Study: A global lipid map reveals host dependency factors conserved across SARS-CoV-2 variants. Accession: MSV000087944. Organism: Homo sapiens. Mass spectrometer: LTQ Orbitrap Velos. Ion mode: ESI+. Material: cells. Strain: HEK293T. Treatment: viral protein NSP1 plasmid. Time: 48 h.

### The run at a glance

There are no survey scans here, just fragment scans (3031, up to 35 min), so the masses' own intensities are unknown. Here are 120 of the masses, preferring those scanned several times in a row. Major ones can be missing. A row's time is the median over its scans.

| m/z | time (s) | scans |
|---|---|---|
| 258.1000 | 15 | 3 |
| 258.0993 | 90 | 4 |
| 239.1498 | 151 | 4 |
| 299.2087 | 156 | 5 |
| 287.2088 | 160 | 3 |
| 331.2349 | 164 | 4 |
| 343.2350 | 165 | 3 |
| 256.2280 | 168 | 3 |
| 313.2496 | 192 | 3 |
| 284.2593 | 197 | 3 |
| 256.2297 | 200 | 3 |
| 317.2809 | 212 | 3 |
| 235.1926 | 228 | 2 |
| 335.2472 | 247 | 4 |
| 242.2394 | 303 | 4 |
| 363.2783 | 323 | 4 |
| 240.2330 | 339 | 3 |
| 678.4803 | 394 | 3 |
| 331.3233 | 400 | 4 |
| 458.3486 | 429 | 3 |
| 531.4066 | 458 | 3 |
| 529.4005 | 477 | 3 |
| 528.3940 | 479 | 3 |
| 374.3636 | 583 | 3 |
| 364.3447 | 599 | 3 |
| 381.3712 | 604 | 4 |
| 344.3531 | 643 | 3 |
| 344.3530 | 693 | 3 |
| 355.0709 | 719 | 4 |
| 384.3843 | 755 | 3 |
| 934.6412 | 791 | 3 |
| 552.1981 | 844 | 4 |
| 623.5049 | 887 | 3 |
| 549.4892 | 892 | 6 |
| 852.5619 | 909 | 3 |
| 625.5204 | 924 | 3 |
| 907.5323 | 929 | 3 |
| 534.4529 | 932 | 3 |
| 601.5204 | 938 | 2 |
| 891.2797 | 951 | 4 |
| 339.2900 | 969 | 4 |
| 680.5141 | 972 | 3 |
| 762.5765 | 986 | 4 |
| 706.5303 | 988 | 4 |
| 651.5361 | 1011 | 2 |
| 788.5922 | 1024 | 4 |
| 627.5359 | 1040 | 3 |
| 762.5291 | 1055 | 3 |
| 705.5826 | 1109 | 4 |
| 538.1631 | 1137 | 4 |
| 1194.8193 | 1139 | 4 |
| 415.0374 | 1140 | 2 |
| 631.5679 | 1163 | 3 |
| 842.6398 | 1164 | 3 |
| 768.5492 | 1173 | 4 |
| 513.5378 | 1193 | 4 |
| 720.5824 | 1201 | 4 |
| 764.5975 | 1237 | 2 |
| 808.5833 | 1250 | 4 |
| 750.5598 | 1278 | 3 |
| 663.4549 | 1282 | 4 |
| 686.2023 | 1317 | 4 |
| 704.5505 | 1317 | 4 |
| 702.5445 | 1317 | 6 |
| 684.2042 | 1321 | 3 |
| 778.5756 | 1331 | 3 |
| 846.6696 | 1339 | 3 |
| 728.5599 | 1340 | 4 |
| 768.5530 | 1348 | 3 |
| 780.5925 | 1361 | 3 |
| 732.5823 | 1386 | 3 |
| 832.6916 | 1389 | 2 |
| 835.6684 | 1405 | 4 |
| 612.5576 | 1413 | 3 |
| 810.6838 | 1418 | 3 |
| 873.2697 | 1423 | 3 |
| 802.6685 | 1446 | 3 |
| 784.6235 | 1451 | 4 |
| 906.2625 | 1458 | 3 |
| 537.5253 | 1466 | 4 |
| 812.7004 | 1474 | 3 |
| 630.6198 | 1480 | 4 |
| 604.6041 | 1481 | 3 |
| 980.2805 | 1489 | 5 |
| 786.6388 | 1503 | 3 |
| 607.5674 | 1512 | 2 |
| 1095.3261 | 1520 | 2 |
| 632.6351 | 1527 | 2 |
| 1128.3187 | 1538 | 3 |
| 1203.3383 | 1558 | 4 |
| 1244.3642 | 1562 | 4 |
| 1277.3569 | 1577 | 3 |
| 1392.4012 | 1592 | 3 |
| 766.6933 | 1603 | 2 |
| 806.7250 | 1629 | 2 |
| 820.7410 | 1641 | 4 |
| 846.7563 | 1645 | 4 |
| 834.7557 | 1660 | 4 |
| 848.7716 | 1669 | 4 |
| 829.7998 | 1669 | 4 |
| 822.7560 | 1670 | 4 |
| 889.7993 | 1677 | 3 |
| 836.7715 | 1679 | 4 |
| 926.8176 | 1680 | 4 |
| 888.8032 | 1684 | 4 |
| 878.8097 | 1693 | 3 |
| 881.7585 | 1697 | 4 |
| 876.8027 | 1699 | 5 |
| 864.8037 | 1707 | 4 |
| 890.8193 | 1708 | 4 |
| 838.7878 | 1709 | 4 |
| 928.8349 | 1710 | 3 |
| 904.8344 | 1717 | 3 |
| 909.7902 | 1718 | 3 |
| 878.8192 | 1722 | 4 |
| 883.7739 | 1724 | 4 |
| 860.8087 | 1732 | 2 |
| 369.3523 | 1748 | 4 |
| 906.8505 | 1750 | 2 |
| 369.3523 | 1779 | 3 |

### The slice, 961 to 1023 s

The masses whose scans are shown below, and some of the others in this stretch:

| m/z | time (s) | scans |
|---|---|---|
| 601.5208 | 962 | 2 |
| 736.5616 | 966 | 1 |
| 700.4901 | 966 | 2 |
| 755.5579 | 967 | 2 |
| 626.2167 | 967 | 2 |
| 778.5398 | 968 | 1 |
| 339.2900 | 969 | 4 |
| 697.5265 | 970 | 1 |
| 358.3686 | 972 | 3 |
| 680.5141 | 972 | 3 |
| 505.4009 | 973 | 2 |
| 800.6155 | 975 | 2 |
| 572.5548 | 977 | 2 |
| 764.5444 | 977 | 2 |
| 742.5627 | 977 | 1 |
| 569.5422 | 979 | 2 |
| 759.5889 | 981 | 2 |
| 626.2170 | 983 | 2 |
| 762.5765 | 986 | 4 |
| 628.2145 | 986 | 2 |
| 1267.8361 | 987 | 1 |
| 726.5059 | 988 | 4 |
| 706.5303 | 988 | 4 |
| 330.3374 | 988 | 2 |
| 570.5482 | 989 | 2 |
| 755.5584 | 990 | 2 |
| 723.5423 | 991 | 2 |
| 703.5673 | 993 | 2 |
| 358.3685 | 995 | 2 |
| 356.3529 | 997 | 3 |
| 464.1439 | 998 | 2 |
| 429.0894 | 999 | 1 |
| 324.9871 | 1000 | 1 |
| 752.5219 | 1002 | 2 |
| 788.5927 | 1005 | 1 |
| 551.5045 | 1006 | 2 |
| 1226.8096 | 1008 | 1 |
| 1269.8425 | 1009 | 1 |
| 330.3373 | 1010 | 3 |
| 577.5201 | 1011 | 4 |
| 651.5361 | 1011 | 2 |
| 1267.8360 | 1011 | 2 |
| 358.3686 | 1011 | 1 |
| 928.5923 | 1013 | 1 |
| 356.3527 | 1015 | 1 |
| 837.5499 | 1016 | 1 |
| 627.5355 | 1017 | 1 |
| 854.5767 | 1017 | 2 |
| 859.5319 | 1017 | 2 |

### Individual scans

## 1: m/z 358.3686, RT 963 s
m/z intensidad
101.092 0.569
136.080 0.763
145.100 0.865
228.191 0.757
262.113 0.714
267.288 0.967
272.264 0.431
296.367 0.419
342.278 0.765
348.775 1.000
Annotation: Best ion formula, uncertain: C22H48NO2+.

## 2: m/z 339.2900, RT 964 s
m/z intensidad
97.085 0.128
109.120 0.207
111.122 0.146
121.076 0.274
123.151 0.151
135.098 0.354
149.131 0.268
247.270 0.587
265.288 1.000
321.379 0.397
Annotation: The ion is C21H39O3+. A better scan would help confirm this. Some main peaks are unassigned, so the spectrum may be mixed.

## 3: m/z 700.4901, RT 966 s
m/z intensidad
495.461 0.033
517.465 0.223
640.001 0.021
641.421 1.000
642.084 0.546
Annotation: Best ion formula, uncertain: C36H72NNaO8P+. A better scan would help confirm this.

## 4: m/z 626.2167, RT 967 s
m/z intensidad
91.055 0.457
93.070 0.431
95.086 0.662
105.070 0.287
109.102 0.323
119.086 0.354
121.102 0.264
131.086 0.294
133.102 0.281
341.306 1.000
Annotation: Fragments with one fitting formula: 133.102 C10H13+, 131.086 C10H11+, 121.102 C9H13+, 119.086 C9H11+, 109.102 C8H13+, 105.070 C8H9+, 95.086 C7H11+, 93.070 C7H9+, 91.055 C7H7+. Possible markers: 91.055 (benzyl or tropylium).

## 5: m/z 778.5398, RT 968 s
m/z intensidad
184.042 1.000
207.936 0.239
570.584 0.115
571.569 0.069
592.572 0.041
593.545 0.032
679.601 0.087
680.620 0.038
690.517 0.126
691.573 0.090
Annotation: Best ion formula, uncertain: C44H77NO8P+.

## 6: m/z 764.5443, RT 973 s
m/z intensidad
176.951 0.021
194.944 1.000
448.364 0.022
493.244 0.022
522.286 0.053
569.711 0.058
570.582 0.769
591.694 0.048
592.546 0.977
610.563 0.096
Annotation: Best ion formula, uncertain: C40H79NO10P+. A better scan would help confirm this.
Peak formulas, by exact mass:
592.546 C34H75NO4P+
570.582 C36H76NO3+

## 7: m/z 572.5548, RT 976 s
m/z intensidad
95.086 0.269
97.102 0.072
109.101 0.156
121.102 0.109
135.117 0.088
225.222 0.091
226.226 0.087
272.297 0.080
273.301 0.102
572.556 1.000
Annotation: Fragments with one fitting formula: 135.117 C10H15+, 121.102 C9H13+, 109.101 C8H13+, 97.102 C7H13+, 95.086 C7H11+.

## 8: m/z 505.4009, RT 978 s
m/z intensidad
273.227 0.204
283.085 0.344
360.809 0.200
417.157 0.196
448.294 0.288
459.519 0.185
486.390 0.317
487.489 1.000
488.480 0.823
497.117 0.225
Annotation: Best ion formula, uncertain: C30H53N2O4+. A better scan would help confirm this. Some main peaks are unassigned, so the spectrum may be mixed.

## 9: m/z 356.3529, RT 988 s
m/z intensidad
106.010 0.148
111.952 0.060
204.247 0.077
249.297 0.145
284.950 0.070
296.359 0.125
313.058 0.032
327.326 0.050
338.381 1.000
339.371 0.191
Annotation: The ion is C22H46NO2+. Some main peaks are unassigned, so the spectrum may be mixed.

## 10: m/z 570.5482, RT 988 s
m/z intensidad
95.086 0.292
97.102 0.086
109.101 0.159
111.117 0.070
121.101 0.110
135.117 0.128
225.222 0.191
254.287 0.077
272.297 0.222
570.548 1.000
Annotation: Best ion formula, uncertain: C35H72NO4+. A better scan would help confirm this.
Peak formulas, by exact mass:
570.548 precursor
225.222 C15H29O+
135.117 C10H15+
121.101 C9H13+
111.117 C8H15+
109.101 C8H13+
97.102 C7H13+
95.086 C7H11+

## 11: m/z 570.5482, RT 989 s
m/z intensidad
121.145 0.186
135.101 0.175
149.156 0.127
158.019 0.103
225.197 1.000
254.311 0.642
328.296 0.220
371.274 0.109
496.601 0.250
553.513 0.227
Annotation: Best ion formula, uncertain: C35H72NO4+. A better scan would help confirm this. Some main peaks are unassigned, so the spectrum may be mixed.

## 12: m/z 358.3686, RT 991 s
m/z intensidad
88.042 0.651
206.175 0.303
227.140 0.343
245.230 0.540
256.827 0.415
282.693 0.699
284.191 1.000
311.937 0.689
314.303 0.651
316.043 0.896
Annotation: Best ion formula, uncertain: C22H48NO2+.

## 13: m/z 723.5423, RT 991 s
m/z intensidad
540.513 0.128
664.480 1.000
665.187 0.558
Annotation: Tentatively the lipid SM 34:2;O2 (C39H77N2O6P, [M+Na]+).
Peak formulas, by exact mass:
540.513 C35H67NNaO+

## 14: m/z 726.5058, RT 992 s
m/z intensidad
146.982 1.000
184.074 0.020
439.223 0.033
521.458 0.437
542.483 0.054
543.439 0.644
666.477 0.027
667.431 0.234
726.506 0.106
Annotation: Likely formula C38H74NO8P ([M+Na]+, ion C38H74NNaO8P+).
Peak formulas, by exact mass:
726.506 precursor
667.431 C35H65NaO8P+ loss of C3H9N
543.439 C33H60NaO4+
521.458 C33H61O4+
146.982 C2H5NaO4P+

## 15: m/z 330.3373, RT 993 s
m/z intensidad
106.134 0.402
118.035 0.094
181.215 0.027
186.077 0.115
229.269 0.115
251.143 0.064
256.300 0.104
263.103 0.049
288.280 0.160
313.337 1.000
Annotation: Best ion formula, uncertain: C20H44NO2+.

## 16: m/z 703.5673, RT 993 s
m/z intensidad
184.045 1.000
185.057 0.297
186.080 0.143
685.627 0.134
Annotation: Best ion formula, uncertain: C47H75O4+. A better scan would help confirm this. Some main peaks are unassigned, so the spectrum may be mixed.

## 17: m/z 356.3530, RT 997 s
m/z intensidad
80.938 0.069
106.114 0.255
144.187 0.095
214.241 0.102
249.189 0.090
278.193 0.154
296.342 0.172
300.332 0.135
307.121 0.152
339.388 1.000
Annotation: The ion is C22H46NO2+.

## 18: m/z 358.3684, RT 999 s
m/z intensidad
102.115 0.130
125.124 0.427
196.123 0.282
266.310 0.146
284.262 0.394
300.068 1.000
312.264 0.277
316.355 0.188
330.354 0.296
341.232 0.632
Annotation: Best ion formula, uncertain: C22H48NO2+. Some main peaks are unassigned, so the spectrum may be mixed.

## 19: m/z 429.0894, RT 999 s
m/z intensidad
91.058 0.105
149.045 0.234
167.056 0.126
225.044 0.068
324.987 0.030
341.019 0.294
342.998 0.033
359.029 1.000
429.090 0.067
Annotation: Reads as siloxane background ion.

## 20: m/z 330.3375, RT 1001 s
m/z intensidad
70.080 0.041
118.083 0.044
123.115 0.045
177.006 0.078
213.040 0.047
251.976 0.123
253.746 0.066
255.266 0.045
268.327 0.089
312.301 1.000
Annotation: The ion is C20H44NO2+.

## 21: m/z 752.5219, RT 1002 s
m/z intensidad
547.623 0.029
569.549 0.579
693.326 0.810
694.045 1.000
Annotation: Best ion formula, uncertain: C40H76NNaO8P+. Some main peaks are unassigned, so the spectrum may be mixed.

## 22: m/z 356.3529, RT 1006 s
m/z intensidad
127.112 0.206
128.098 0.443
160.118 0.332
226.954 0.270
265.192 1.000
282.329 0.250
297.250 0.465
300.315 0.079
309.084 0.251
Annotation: Best ion formula, uncertain: C22H46NO2+.

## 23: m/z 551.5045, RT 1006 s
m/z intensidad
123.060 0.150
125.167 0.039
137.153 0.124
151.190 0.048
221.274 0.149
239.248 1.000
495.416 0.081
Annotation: The ion is C35H67O4+. A better scan would help confirm this. Some main peaks are unassigned, so the spectrum may be mixed.

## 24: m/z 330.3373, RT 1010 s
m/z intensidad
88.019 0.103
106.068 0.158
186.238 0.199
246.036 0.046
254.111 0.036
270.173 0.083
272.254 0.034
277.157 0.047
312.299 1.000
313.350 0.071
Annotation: Best ion formula, uncertain: C20H44NO2+.

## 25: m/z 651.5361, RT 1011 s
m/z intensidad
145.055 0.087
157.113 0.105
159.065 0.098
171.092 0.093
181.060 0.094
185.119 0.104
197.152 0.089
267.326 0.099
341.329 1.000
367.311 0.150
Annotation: The ion is C43H71O4+. A better scan would help confirm this. Some main peaks are unassigned, so the spectrum may be mixed.

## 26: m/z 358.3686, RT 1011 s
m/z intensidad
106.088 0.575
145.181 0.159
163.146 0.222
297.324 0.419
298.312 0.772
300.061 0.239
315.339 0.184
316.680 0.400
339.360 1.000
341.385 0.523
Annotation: The ion is C22H48NO2+.

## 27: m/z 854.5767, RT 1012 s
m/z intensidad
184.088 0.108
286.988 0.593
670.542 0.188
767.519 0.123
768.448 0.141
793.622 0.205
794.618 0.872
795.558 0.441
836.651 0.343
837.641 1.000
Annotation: Best ion formula, uncertain: C43H85NO13P+. A better scan would help confirm this.

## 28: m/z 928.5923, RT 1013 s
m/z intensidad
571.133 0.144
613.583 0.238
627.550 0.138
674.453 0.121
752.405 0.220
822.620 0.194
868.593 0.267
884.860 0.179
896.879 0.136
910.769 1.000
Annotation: Best ion formula, uncertain: C49H87NO13P+.

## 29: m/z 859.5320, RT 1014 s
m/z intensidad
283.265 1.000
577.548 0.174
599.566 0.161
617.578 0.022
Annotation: Best ion formula, uncertain: C43H81NaO13P+.

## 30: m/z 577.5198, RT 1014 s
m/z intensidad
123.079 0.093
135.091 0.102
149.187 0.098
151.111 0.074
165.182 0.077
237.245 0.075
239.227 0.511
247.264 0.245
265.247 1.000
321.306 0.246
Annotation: Best ion formula, uncertain: C37H69O4+. A better scan would help confirm this. Some main peaks are unassigned, so the spectrum may be mixed.

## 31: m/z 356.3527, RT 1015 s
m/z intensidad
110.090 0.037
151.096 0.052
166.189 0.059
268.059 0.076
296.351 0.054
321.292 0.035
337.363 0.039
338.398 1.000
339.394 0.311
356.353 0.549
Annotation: Best ion formula, uncertain: C22H46NO2+. Some main peaks are unassigned, so the spectrum may be mixed.

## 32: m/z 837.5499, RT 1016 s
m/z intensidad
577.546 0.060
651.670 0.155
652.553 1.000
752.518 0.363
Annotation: Tentatively the lipid PS 40:6 (C46H78NO10P, [M+H]+). The selected precursor is its M+1 isotope peak.

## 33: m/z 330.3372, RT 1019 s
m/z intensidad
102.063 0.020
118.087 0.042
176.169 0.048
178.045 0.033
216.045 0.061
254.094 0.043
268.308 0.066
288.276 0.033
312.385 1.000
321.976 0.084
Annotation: Best ion formula, uncertain: C20H44NO2+. Some main peaks are unassigned, so the spectrum may be mixed.

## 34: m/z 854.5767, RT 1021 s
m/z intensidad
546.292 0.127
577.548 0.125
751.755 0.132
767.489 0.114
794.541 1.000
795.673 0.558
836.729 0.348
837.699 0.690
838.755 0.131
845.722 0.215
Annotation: Best ion formula, uncertain: C43H85NO13P+. A better scan would help confirm this. Some main peaks are unassigned, so the spectrum may be mixed.

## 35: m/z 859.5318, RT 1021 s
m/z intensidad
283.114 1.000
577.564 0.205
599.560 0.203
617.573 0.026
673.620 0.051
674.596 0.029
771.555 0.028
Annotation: The ion is C43H81NaO13P+. A better scan would help confirm this.

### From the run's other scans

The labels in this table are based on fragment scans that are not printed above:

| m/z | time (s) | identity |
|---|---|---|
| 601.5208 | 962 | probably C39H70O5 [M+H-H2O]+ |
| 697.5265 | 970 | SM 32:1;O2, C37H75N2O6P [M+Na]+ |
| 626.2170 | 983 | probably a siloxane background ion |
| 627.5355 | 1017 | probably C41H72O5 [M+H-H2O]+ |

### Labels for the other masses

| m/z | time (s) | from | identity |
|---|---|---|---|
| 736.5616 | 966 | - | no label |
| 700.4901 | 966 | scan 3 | tentatively C36H72NNaO8P+ |
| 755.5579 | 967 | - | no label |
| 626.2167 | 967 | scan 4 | no label |
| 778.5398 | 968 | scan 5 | tentatively C44H77NO8P+ |
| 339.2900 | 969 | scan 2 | probably C21H39O3+ (the spectrum may be mixed) |
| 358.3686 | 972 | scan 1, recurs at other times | tentatively C22H48NO2+ (perhaps background, or a peak's tail) |
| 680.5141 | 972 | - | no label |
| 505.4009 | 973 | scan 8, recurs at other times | tentatively C30H53N2O4+ (the spectrum may be mixed) (perhaps background, or a peak's tail) |
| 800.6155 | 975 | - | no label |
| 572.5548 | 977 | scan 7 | no label |
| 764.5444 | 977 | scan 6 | tentatively C40H79NO10P+ |
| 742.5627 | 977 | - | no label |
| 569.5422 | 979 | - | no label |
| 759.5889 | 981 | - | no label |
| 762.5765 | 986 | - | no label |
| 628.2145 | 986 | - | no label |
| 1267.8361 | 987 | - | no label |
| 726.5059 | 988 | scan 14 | probably C38H74NO8P [M+Na]+ |
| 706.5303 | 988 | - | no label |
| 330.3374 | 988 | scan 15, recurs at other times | tentatively C20H44NO2+ (perhaps background, or a peak's tail) |
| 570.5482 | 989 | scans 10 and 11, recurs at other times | tentatively C35H72NO4+ (perhaps background, or a peak's tail) |
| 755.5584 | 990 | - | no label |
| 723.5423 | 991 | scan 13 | tentatively SM 34:2;O2, C39H77N2O6P [M+Na]+ |
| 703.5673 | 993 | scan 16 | tentatively C47H75O4+ (the spectrum may be mixed) |
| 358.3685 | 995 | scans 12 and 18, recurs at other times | tentatively C22H48NO2+ (perhaps background, or a peak's tail) |
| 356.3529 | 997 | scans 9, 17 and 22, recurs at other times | probably C22H46NO2+ (the spectrum may be mixed) (perhaps background, or a peak's tail) |
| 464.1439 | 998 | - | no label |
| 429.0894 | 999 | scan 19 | probably a siloxane background ion |
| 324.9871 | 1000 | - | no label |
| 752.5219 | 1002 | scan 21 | tentatively C40H76NNaO8P+ (the spectrum may be mixed) |
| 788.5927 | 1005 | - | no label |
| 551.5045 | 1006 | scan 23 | probably C35H67O4+ (the spectrum may be mixed) |
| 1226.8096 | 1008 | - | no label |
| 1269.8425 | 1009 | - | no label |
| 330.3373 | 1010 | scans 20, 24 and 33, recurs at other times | probably C20H44NO2+ (perhaps background, or a peak's tail) |
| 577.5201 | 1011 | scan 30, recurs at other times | tentatively C37H69O4+ (the spectrum may be mixed) (perhaps background, or a peak's tail) |
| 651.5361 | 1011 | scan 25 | probably C43H71O4+ (the spectrum may be mixed) |
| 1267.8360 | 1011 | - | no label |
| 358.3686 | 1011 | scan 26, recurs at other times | probably C22H48NO2+ (perhaps background, or a peak's tail) |
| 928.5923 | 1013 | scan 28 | tentatively C49H87NO13P+ |
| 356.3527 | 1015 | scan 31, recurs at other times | tentatively C22H46NO2+ (the spectrum may be mixed) (perhaps background, or a peak's tail) |
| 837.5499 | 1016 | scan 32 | perhaps an isotope peak of C46H79NO10P+ |
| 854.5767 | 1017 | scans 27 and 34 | tentatively C43H85NO13P+ |
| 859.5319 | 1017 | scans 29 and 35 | tentatively C43H81NaO13P+ |